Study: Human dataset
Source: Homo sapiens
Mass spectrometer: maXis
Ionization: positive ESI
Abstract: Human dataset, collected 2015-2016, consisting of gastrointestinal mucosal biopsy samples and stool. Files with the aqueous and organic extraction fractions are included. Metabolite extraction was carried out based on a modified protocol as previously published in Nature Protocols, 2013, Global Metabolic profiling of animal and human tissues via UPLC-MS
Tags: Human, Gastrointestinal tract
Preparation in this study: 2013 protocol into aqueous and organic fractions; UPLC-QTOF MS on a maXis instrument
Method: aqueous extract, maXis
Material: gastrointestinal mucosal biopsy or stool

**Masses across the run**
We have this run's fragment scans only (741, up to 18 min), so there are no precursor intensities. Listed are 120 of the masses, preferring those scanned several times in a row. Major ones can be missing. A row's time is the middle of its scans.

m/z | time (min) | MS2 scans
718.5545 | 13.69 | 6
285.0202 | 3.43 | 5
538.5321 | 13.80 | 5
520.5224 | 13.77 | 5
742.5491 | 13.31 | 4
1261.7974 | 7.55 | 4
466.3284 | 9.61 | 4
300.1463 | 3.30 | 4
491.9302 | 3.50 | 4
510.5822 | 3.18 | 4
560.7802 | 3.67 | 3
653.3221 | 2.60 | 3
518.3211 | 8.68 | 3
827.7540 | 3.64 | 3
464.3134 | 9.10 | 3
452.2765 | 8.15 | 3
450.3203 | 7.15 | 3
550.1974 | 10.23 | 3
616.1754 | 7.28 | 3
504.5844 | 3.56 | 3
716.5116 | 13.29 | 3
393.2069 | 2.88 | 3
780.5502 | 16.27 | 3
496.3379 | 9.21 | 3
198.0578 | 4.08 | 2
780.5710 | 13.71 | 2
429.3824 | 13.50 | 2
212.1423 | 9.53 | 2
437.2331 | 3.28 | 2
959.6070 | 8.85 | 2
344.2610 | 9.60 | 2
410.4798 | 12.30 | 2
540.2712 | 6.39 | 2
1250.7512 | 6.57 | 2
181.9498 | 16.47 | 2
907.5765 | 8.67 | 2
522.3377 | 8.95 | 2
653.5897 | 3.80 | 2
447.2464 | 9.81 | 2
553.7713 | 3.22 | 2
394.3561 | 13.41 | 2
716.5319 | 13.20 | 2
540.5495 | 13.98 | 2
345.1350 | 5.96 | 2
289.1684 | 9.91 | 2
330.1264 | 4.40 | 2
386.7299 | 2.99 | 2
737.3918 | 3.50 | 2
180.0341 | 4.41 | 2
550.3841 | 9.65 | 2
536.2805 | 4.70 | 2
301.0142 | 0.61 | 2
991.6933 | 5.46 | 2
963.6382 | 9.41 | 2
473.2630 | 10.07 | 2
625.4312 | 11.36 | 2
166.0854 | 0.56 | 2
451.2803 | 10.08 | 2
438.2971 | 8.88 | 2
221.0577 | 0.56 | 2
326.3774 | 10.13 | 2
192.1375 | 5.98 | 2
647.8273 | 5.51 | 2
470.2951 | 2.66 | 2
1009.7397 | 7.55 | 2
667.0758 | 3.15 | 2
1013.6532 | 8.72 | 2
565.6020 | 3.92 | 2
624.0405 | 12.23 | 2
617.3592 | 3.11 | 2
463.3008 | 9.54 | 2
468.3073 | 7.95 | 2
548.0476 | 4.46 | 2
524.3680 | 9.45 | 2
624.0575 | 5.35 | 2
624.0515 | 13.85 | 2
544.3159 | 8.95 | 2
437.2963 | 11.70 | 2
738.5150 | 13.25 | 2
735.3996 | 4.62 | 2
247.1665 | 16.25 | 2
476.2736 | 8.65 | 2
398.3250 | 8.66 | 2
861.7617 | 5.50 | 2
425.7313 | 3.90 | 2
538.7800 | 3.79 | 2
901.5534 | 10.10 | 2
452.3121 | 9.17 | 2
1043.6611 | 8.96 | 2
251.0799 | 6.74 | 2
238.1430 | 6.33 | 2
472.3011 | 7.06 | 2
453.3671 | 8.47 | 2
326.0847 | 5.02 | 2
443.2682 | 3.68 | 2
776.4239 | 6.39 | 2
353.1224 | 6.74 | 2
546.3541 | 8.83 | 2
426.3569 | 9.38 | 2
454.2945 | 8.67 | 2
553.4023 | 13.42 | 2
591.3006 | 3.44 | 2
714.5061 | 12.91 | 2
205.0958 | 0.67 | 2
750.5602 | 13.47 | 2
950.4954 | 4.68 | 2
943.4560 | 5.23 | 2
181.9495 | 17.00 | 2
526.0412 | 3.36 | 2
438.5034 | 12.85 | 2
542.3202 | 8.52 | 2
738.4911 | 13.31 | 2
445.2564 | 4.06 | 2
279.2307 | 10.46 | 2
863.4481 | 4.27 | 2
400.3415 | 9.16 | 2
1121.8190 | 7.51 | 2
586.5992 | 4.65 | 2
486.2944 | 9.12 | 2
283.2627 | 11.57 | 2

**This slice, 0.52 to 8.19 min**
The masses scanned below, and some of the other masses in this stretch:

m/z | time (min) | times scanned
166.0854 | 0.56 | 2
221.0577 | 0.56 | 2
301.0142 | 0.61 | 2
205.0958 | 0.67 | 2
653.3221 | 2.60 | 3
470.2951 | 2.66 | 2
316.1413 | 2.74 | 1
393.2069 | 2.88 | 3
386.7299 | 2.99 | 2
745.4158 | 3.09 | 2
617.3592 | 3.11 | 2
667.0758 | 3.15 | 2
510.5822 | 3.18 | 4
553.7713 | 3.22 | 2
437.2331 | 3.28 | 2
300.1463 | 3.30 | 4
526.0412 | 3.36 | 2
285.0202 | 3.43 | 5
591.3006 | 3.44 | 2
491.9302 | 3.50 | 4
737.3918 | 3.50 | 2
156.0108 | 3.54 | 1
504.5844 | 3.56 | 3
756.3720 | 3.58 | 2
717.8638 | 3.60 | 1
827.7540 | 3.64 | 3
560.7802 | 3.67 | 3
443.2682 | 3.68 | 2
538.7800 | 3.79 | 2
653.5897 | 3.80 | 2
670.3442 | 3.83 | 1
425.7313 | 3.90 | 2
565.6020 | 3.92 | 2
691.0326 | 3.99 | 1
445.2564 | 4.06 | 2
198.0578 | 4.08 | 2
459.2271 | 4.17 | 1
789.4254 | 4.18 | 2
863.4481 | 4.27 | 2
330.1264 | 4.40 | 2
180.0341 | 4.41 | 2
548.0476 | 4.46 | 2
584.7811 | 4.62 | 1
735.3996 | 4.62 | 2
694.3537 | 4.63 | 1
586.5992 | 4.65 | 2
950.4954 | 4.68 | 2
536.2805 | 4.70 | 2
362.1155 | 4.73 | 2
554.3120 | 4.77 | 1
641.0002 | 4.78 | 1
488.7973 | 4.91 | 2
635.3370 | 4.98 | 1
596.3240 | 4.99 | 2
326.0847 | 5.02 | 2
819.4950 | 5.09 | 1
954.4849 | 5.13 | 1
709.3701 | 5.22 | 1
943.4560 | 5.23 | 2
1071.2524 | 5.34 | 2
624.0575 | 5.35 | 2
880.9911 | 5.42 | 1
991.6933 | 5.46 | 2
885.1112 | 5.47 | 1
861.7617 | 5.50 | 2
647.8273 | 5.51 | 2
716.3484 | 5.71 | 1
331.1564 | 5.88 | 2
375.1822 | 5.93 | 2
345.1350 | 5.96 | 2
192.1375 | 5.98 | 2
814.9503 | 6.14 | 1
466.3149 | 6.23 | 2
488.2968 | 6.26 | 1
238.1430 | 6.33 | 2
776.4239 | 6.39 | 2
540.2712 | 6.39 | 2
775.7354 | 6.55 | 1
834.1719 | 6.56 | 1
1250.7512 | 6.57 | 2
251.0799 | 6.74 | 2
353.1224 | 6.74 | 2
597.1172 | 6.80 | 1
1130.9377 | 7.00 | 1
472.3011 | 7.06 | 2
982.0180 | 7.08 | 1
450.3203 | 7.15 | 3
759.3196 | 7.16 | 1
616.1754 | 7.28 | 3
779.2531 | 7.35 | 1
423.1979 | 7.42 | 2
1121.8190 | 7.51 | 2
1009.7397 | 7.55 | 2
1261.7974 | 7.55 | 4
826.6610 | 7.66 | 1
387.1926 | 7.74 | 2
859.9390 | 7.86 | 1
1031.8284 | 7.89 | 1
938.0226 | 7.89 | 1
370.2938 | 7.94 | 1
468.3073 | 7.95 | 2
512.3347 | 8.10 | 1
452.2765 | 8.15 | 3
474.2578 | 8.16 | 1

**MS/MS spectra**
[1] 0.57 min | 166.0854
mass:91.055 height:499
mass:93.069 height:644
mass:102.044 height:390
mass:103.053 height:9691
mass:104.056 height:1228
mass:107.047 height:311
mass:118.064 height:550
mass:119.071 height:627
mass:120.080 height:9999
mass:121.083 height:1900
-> Best structure, with high confidence: Phenylalanine, NC(Cc1ccccc1)C(=O)O (C9H11NO2, [M+H]+).
Peak assignments:
- 120.080: C8H10N+ phenylalanine immonium
- 118.064: C8H8N+
- 103.053: C8H7+
- 93.069: C7H9+ from *Cc1ccccc1
- 91.055: C7H7+ benzyl/tropylium
Possible structures for C9H11NO2 [M+H]+ (probability):
- Phenylalanine, NC(Cc1ccccc1)C(=O)O, p=92%
- something else, p=8%

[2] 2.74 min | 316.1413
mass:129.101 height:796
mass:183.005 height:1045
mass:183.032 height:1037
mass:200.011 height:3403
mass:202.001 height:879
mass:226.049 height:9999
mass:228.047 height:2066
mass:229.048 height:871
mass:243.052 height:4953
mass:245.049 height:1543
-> Tentative composition C14H23ClN3O3+.
Peak assignments:
- 243.052: C10H12ClN2O3+
- 226.049: C10H11ClN2O2+•
- 202.001: C6H5ClN3O3+
- 200.011: C8H7ClNO3+
- 183.032: C8H8ClN2O+
Possible structures for C14H22ClN3O3 [M+H]+ (probability):
- CCN(CC)CCNC(=O)c1cc(Cl)c(N)c(O)c1OC, p=15%
- CCN(CC)CCNC(=O)c1cc(Cl)c(NO)cc1OC, p=3%
- something else, p=82%

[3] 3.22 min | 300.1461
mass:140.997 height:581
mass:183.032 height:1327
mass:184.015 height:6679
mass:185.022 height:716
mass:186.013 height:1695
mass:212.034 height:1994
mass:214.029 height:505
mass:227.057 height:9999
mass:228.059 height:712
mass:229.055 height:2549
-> C14H22ClN3O2, seen as [M+H]+. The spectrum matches Metoclopramide, CCN(CC)CCNC(=O)c1cc(Cl)c(N)cc1OC (MSI level 2).
Peak assignments:
- 227.057: C10H12ClN2O2+ from *CCNC(=O)c1cc(Cl)c(N)cc1OC
- 212.034: C9H9ClN2O2+•
- 184.015: C8H7ClNO2+ from *C(=O)c1cc(Cl)c(N)cc1OC
- 183.032: C8H8ClN2O+

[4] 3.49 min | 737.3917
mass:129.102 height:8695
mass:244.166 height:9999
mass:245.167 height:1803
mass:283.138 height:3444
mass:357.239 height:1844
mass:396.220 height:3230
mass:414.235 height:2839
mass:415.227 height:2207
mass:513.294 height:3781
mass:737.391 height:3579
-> Formula only (level 4): C41H49FN8O4, [M+H]+.
Peak assignments:
- 737.391: C41H50FN8O4+ precursor
- 396.220: C22H27FN5O+

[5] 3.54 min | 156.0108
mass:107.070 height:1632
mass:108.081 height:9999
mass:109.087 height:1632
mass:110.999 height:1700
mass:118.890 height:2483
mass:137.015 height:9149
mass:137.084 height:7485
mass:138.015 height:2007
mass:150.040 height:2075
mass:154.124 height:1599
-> Unassigned.

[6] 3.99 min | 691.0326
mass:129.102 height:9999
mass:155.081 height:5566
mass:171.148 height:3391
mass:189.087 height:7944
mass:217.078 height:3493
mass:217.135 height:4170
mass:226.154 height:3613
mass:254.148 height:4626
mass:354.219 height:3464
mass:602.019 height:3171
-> No confident match or formula.

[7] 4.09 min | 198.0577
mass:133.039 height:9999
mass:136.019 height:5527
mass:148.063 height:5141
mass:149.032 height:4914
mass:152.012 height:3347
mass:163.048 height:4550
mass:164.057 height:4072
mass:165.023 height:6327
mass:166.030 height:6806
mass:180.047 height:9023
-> Tentative composition C9H12NO2S+. The call may need more than this one scan. Some main peaks are unassigned, so the spectrum may be mixed.

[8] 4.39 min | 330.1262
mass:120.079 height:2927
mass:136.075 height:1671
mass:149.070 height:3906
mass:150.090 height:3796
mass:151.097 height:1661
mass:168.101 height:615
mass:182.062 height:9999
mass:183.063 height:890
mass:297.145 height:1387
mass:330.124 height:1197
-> Level 3: C17H19N3O2S | [M+H]+ | Ufiprazole or isomer | COc1ccc2[nH]c(SCc3ncc(C)c(OC)c3C)nc2c1.
Peak assignments:
- 330.124: C17H20N3O2S+ precursor
- 297.145: C17H19N3O2+•
- 182.062: C9H12NOS+
- 168.101: C9H14NO2+
- 150.090: C9H12NO+
- 149.070: C8H9N2O+
- 136.075: C8H10NO+
- 120.079: C8H10N+

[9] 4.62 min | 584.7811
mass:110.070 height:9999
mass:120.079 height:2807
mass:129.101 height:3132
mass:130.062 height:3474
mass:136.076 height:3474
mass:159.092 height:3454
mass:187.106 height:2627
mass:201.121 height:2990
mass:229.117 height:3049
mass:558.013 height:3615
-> Fragments with one fitting formula: 136.076 C8H10NO+.

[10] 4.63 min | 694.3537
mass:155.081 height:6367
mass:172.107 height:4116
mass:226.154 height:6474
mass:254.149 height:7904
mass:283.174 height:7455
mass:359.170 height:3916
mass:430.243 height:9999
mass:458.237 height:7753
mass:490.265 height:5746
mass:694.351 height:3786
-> Likely formula C35H47N7O8 ([M+H]+, ion C35H48N7O8+). Class: Polypeptides.
Peak assignments:
- 694.351: C35H48N7O8+ precursor
- 254.149: C12H20N3O3+
- 226.154: C11H20N3O2+
- 172.107: C7H14N3O2+
- 155.081: C7H11N2O2+
Possible structures for C35H47N7O8 [M+H]+ (probability):
- CC(NC(=O)C(NC(=O)CNC(=O)C1CCCN1C(=O)CNC(=O)C(N)Cc1ccccc1)C(C)C)C(=O)NC(Cc1ccccc1)C(=O)O (in silico), p=22%
- something else, p=78%

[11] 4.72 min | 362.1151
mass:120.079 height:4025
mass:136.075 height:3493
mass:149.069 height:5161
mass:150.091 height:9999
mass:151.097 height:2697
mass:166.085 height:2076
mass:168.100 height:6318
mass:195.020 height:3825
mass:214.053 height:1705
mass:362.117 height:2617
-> Likely Omeprazole sulfone, COc1ccc2nc(S(=O)(=O)Cc3ncc(C)c(OC)c3C)[nH]c2c1 (C17H19N3O4S, [M+H]+). Class: Benzimidazoles.
Peak assignments:
- 362.117: C17H20N3O4S+ precursor
- 214.053: C9H12NO3S+ from *S(=O)(=O)Cc1ncc(C)c(OC)c1C
- 195.020: C8H7N2O2S+
- 166.085: C9H12NO2+
- 151.097: C9H13NO+•
- 150.091: C9H12NO+ from *Cc1ncc(C)c(OC)c1C
- 149.069: C8H9N2O+ from *c1nc2ccc(OC)cc2[nH]1
- 136.075: C8H10NO+ from *c1ncc(C)c(OC)c1C
- 120.079: C8H10N+
Possible structures for C17H19N3O4S [M+H]+ (probability):
- Omeprazole sulfone, COc1ccc2nc(S(=O)(=O)Cc3ncc(C)c(OC)c3C)[nH]c2c1, p=90%
- something else, p=10%

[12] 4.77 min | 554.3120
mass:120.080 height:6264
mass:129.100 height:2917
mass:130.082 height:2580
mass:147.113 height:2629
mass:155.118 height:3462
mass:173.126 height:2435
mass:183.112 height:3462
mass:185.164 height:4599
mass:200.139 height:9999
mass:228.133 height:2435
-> Fragments with one fitting formula: 155.118 C8H15N2O+, 120.080 C8H10N+.

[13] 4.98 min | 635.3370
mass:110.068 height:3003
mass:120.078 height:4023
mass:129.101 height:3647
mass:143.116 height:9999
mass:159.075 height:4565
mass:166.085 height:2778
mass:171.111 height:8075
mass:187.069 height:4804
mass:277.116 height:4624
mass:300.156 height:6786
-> Likely formula C30H46N6O9 ([M+H]+, ion C30H47N6O9+).
Peak assignments:
- 277.116: C14H17N2O4+
- 171.111: C8H15N2O2+
- 166.085: C9H12NO2+
- 159.075: C6H11N2O3+

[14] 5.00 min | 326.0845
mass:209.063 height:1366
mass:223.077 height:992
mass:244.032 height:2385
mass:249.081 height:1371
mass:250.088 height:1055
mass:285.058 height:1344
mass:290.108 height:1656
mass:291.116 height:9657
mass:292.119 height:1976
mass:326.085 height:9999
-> C18H13ClFN3, seen as [M+H]+. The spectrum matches Midazolam, Cc1ncc2n1-c1ccc(Cl)cc1C(c1ccccc1F)=NC2 (MSI level 2).
Peak assignments:
- 326.085: C18H14ClFN3+ precursor
- 291.116: C18H14FN3+•
- 290.108: C18H13FN3+
- 285.058: C16H11ClFN2+
- 250.088: C16H11FN2+•
- 249.081: C16H10FN2+
- 244.032: C14H8ClFN+
- 223.077: C15H10FN+•
- 209.063: C14H8FN+•

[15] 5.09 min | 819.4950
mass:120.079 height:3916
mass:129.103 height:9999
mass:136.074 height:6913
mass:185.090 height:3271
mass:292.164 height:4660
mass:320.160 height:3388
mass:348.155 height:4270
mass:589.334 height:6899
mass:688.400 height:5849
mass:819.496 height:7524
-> Not annotated.

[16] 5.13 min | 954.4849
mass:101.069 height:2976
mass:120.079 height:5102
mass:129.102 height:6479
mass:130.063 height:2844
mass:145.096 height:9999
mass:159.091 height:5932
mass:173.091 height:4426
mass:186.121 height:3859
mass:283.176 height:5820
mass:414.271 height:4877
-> Fragments with one fitting formula: 159.091 C10H11N2+, 145.096 C6H13N2O2+.

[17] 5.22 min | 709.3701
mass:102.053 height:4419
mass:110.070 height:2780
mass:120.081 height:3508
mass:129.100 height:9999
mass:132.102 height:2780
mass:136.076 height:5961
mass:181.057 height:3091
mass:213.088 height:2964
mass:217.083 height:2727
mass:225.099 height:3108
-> Fragments with one fitting formula: 136.076 C8H10NO+, 120.081 C8H10N+.

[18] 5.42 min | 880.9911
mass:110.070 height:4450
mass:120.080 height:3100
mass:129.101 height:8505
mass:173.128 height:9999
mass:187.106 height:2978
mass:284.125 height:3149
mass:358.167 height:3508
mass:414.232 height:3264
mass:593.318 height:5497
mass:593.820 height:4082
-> Fragments with one fitting formula: 120.080 C8H10N+.

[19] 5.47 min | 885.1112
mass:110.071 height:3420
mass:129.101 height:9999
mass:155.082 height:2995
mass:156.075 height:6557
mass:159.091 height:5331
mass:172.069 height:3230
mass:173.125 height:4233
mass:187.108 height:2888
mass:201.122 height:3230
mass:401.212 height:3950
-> Fragments with one fitting formula: 159.091 C10H11N2+.

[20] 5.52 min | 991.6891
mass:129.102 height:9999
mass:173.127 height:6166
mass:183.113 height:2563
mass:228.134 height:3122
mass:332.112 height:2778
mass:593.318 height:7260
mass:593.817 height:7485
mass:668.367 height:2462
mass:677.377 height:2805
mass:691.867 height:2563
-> Unknown.

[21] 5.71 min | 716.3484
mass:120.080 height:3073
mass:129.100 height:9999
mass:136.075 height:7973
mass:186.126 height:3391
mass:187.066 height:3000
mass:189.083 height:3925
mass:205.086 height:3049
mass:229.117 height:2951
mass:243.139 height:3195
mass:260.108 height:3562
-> Formula C37H43F2N9O4 ([M+H]+), rings plus double bonds: 20. No structure assigned.
Peak assignments:
- 120.080: C8H10N+

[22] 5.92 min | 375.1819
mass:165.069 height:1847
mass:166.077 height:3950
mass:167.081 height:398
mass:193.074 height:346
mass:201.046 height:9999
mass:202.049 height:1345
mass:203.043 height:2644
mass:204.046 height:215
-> [M+H]+ of Hydroxyzine (C21H27ClN2O2); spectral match. OCCOCCN1CCN(C(c2ccccc2)c2ccc(Cl)cc2)CC1.
Peak assignments:
- 201.046: C13H10Cl+ from *C(c1ccccc1)c1ccc(Cl)cc1
- 166.077: C13H10+•
- 165.069: C13H9+

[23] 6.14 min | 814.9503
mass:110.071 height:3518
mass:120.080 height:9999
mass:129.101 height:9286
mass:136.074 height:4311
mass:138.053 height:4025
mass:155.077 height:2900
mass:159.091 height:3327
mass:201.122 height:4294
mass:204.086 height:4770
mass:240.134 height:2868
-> Fragments with one fitting formula: 159.091 C10H11N2+, 120.080 C8H10N+.

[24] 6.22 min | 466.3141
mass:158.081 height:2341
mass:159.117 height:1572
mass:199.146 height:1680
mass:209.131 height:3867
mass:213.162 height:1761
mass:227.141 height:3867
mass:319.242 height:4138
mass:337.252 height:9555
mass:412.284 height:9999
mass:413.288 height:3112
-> Level 3: C26H43NO6 | [M+H]+ | glycocholic acid or isomer | CC(CCC(=O)NCC(=O)O)C1CCC2C3C(O)CC4CC(O)CCC4(C)C3CC(O)C12C.
Peak assignments:
- 412.284: C26H38NO3+
- 337.252: C24H33O+
- 319.242: C24H31+
- 227.141: C16H19O+
- 213.162: C16H21+
- 209.131: C16H17+
- 158.081: C7H12NO3+

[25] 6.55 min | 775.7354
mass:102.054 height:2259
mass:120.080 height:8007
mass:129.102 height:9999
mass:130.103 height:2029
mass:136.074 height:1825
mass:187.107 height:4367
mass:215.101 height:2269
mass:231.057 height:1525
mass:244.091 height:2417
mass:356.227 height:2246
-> Fragments with one fitting formula: 120.080 C8H10N+, 102.054 C4H8NO2+.

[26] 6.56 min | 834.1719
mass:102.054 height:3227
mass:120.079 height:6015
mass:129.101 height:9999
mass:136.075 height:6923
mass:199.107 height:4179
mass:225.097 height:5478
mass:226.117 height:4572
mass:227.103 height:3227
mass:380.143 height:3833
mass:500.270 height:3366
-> Fragments with one fitting formula: 102.054 C4H8NO2+.

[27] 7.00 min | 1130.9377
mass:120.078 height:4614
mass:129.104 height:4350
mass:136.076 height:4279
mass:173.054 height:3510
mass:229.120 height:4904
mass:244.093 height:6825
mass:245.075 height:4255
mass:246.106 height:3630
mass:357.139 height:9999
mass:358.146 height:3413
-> Fragments with one fitting formula: 173.054 C6H9N2O4+.

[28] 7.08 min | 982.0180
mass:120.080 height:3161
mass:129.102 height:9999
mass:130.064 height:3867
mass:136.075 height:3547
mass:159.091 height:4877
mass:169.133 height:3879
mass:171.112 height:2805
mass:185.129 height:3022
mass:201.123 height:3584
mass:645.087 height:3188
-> Fragments with one fitting formula: 159.091 C10H11N2+, 120.080 C8H10N+.

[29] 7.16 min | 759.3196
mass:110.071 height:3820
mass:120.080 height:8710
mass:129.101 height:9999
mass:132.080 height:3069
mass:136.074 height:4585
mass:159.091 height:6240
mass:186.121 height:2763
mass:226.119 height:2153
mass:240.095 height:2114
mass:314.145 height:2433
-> Fragments with one fitting formula: 132.080 C9H10N+, 120.080 C8H10N+.

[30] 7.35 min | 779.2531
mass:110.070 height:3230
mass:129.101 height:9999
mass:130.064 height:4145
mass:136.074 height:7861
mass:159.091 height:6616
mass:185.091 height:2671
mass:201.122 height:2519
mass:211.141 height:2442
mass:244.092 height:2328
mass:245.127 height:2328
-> Fragments with one fitting formula: 159.091 C10H11N2+.

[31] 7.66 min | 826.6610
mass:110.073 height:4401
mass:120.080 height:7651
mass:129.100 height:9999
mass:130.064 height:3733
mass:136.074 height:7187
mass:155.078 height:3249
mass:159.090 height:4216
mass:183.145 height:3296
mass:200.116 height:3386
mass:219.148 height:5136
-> Fragments with one fitting formula: 159.090 C10H11N2+, 120.080 C8H10N+.

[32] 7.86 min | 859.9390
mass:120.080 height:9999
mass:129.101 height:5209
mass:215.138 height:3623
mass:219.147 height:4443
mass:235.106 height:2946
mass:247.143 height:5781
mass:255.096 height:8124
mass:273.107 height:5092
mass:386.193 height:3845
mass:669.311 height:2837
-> Fragments with one fitting formula: 120.080 C8H10N+.

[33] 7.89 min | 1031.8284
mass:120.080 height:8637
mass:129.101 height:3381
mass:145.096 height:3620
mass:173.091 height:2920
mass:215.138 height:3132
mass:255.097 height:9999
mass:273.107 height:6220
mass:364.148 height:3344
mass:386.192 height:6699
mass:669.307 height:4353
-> Fragments with one fitting formula: 145.096 C6H13N2O2+, 120.080 C8H10N+.

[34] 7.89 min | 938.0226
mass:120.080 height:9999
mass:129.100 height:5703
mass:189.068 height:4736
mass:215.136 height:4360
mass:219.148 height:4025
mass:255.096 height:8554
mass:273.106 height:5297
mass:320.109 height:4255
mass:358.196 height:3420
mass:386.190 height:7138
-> Fragments with one fitting formula: 120.080 C8H10N+.

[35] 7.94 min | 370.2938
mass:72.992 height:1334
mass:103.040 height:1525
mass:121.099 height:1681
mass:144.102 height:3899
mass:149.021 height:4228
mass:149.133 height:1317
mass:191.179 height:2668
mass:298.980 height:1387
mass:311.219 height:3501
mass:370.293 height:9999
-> Tentative composition C21H40NO4+. Some main peaks are unassigned, so the spectrum may be mixed.

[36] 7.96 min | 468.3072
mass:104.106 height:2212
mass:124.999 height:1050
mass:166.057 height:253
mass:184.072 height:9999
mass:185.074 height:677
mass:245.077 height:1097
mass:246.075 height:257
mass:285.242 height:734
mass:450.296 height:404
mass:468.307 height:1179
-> Fragments are those of a lysophosphatidylcholine. Mass fits LPC 14:0, C22H46NO7P, as [M+H]+.
Peak assignments:
- 468.307: C22H47NO7P+ precursor
- 450.296: C22H45NO6P+
- 285.242: C17H33O3+
- 245.077: C7H18O7P+
- 184.072: C5H15NO4P+
- 124.999: C2H6O4P+
- 104.106: C5H14NO+

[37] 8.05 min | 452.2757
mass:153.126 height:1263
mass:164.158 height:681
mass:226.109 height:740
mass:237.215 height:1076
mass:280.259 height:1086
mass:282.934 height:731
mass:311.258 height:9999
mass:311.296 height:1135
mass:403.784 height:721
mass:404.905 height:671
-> The ion is C21H43NO7P+.
Peak assignments:
- 311.258: C19H35O3+
- 153.126: C10H17O+

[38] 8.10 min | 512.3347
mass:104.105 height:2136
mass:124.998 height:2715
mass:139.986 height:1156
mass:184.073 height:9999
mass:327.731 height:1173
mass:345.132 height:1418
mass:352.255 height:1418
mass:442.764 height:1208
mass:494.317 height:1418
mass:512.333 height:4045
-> Tentative composition C24H51NO8P+.

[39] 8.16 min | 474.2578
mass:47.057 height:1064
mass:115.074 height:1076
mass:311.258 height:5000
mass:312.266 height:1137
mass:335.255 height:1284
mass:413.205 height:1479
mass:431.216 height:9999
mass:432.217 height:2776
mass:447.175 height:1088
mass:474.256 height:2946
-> Probably LPE 16:1, C21H42NO7P, as [M+Na]+.
Peak assignments:
- 474.256: C21H42NNaO7P+ precursor
- 431.216: C19H37NaO7P+
- 413.205: C19H35NaO6P+
- 335.255: C19H36NaO3+
- 311.258: C19H35O3+
- 115.074: C6H11O2+

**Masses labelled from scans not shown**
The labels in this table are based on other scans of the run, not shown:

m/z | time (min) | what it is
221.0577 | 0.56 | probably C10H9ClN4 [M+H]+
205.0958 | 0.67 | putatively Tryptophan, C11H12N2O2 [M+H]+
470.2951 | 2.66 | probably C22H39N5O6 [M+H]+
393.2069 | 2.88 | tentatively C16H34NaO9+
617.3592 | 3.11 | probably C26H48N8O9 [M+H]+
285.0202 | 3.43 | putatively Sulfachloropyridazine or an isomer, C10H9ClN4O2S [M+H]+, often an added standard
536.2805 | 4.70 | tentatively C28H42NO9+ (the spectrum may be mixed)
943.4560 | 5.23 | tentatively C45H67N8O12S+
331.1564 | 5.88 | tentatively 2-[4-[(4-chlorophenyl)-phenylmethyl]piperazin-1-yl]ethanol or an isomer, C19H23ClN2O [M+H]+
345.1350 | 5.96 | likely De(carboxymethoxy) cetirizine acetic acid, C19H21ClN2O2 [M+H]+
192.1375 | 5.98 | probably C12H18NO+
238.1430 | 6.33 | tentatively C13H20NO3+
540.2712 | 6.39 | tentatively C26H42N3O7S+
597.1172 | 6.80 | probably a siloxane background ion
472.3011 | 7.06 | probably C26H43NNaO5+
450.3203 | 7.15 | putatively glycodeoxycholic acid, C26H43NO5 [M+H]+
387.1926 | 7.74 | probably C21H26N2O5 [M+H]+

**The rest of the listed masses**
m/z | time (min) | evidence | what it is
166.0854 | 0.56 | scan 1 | Phenylalanine, C9H11NO2 [M+H]+
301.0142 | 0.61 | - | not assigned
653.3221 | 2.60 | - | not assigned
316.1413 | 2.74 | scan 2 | tentatively C14H23ClN3O3+
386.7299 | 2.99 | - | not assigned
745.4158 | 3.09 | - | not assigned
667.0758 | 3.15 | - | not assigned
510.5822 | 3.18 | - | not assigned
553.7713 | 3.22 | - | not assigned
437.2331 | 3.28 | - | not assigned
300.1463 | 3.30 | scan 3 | putatively Metoclopramide, C14H22ClN3O2 [M+H]+
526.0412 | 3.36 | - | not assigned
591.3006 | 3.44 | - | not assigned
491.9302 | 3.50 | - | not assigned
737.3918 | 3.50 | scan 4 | probably C41H49FN8O4 [M+H]+
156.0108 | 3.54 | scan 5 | not assigned
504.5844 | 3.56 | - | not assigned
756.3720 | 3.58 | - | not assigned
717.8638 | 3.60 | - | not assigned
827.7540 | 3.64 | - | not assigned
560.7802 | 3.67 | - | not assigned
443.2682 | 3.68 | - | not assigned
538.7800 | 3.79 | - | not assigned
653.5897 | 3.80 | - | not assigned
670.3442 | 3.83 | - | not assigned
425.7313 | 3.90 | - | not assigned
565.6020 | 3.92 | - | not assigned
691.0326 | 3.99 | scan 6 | not assigned
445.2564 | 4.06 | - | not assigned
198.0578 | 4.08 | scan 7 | tentatively C9H12NO2S+ (the spectrum may be mixed)
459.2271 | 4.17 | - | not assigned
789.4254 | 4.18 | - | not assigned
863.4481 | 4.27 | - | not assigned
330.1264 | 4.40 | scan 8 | tentatively Ufiprazole or an isomer, C17H19N3O2S [M+H]+
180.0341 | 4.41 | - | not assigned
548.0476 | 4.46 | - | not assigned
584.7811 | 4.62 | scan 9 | not assigned
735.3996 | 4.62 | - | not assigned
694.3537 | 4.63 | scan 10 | probably C35H47N7O8 [M+H]+
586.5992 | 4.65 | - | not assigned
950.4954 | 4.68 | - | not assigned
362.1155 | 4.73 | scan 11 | likely Omeprazole sulfone, C17H19N3O4S [M+H]+
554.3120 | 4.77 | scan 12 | not assigned
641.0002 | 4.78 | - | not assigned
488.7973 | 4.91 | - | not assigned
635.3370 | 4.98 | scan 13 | probably C30H46N6O9 [M+H]+
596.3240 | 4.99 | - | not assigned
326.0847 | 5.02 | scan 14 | putatively Midazolam, C18H13ClFN3 [M+H]+
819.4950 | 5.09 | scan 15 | not assigned
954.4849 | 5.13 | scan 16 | not assigned
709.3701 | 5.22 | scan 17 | not assigned
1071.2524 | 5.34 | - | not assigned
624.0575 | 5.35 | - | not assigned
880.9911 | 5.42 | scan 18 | not assigned
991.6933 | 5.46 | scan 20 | not assigned
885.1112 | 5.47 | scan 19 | not assigned
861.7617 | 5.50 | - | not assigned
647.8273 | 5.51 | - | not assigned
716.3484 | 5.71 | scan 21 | probably C37H43F2N9O4 [M+H]+
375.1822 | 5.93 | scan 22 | putatively Hydroxyzine, C21H27ClN2O2 [M+H]+
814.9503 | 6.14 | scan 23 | not assigned
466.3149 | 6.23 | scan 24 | tentatively glycocholic acid or an isomer, C26H43NO6 [M+H]+
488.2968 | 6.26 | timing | probably [M+Na]+ of the molecule that gives 466.3149 (tentatively glycocholic acid or an isomer)
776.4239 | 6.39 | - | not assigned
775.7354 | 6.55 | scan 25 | not assigned
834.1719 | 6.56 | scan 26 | not assigned
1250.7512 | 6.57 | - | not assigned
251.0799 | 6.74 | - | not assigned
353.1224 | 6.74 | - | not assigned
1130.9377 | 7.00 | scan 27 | not assigned
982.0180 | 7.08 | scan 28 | not assigned
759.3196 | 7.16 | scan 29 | not assigned
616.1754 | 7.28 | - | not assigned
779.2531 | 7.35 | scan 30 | not assigned
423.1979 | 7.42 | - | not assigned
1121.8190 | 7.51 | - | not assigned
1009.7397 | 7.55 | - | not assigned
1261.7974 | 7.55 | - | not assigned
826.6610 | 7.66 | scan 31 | not assigned
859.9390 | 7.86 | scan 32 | not assigned
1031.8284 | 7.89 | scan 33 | not assigned
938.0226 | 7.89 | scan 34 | not assigned
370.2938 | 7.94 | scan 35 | tentatively C21H40NO4+ (the spectrum may be mixed)
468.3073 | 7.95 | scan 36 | LPC 14:0, C22H46NO7P [M+H]+
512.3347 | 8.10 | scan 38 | tentatively C24H51NO8P+
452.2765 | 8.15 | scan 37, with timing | probably [M+H]+ of the molecule that gives 474.2578 (likely LPE 16:1)
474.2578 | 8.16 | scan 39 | likely LPE 16:1, C21H42NO7P [M+Na]+

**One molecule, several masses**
- At 6.23 min, 2 masses probably come from one molecule, tentatively glycocholic acid or an isomer (C26H43NO6): 466.3149 [M+H]+ and 488.2968 [M+Na]+.
- At 8.16 min, 2 masses probably come from one molecule, likely LPE 16:1 (C21H42NO7P): 474.2578 [M+Na]+ and 452.2765 [M+H]+.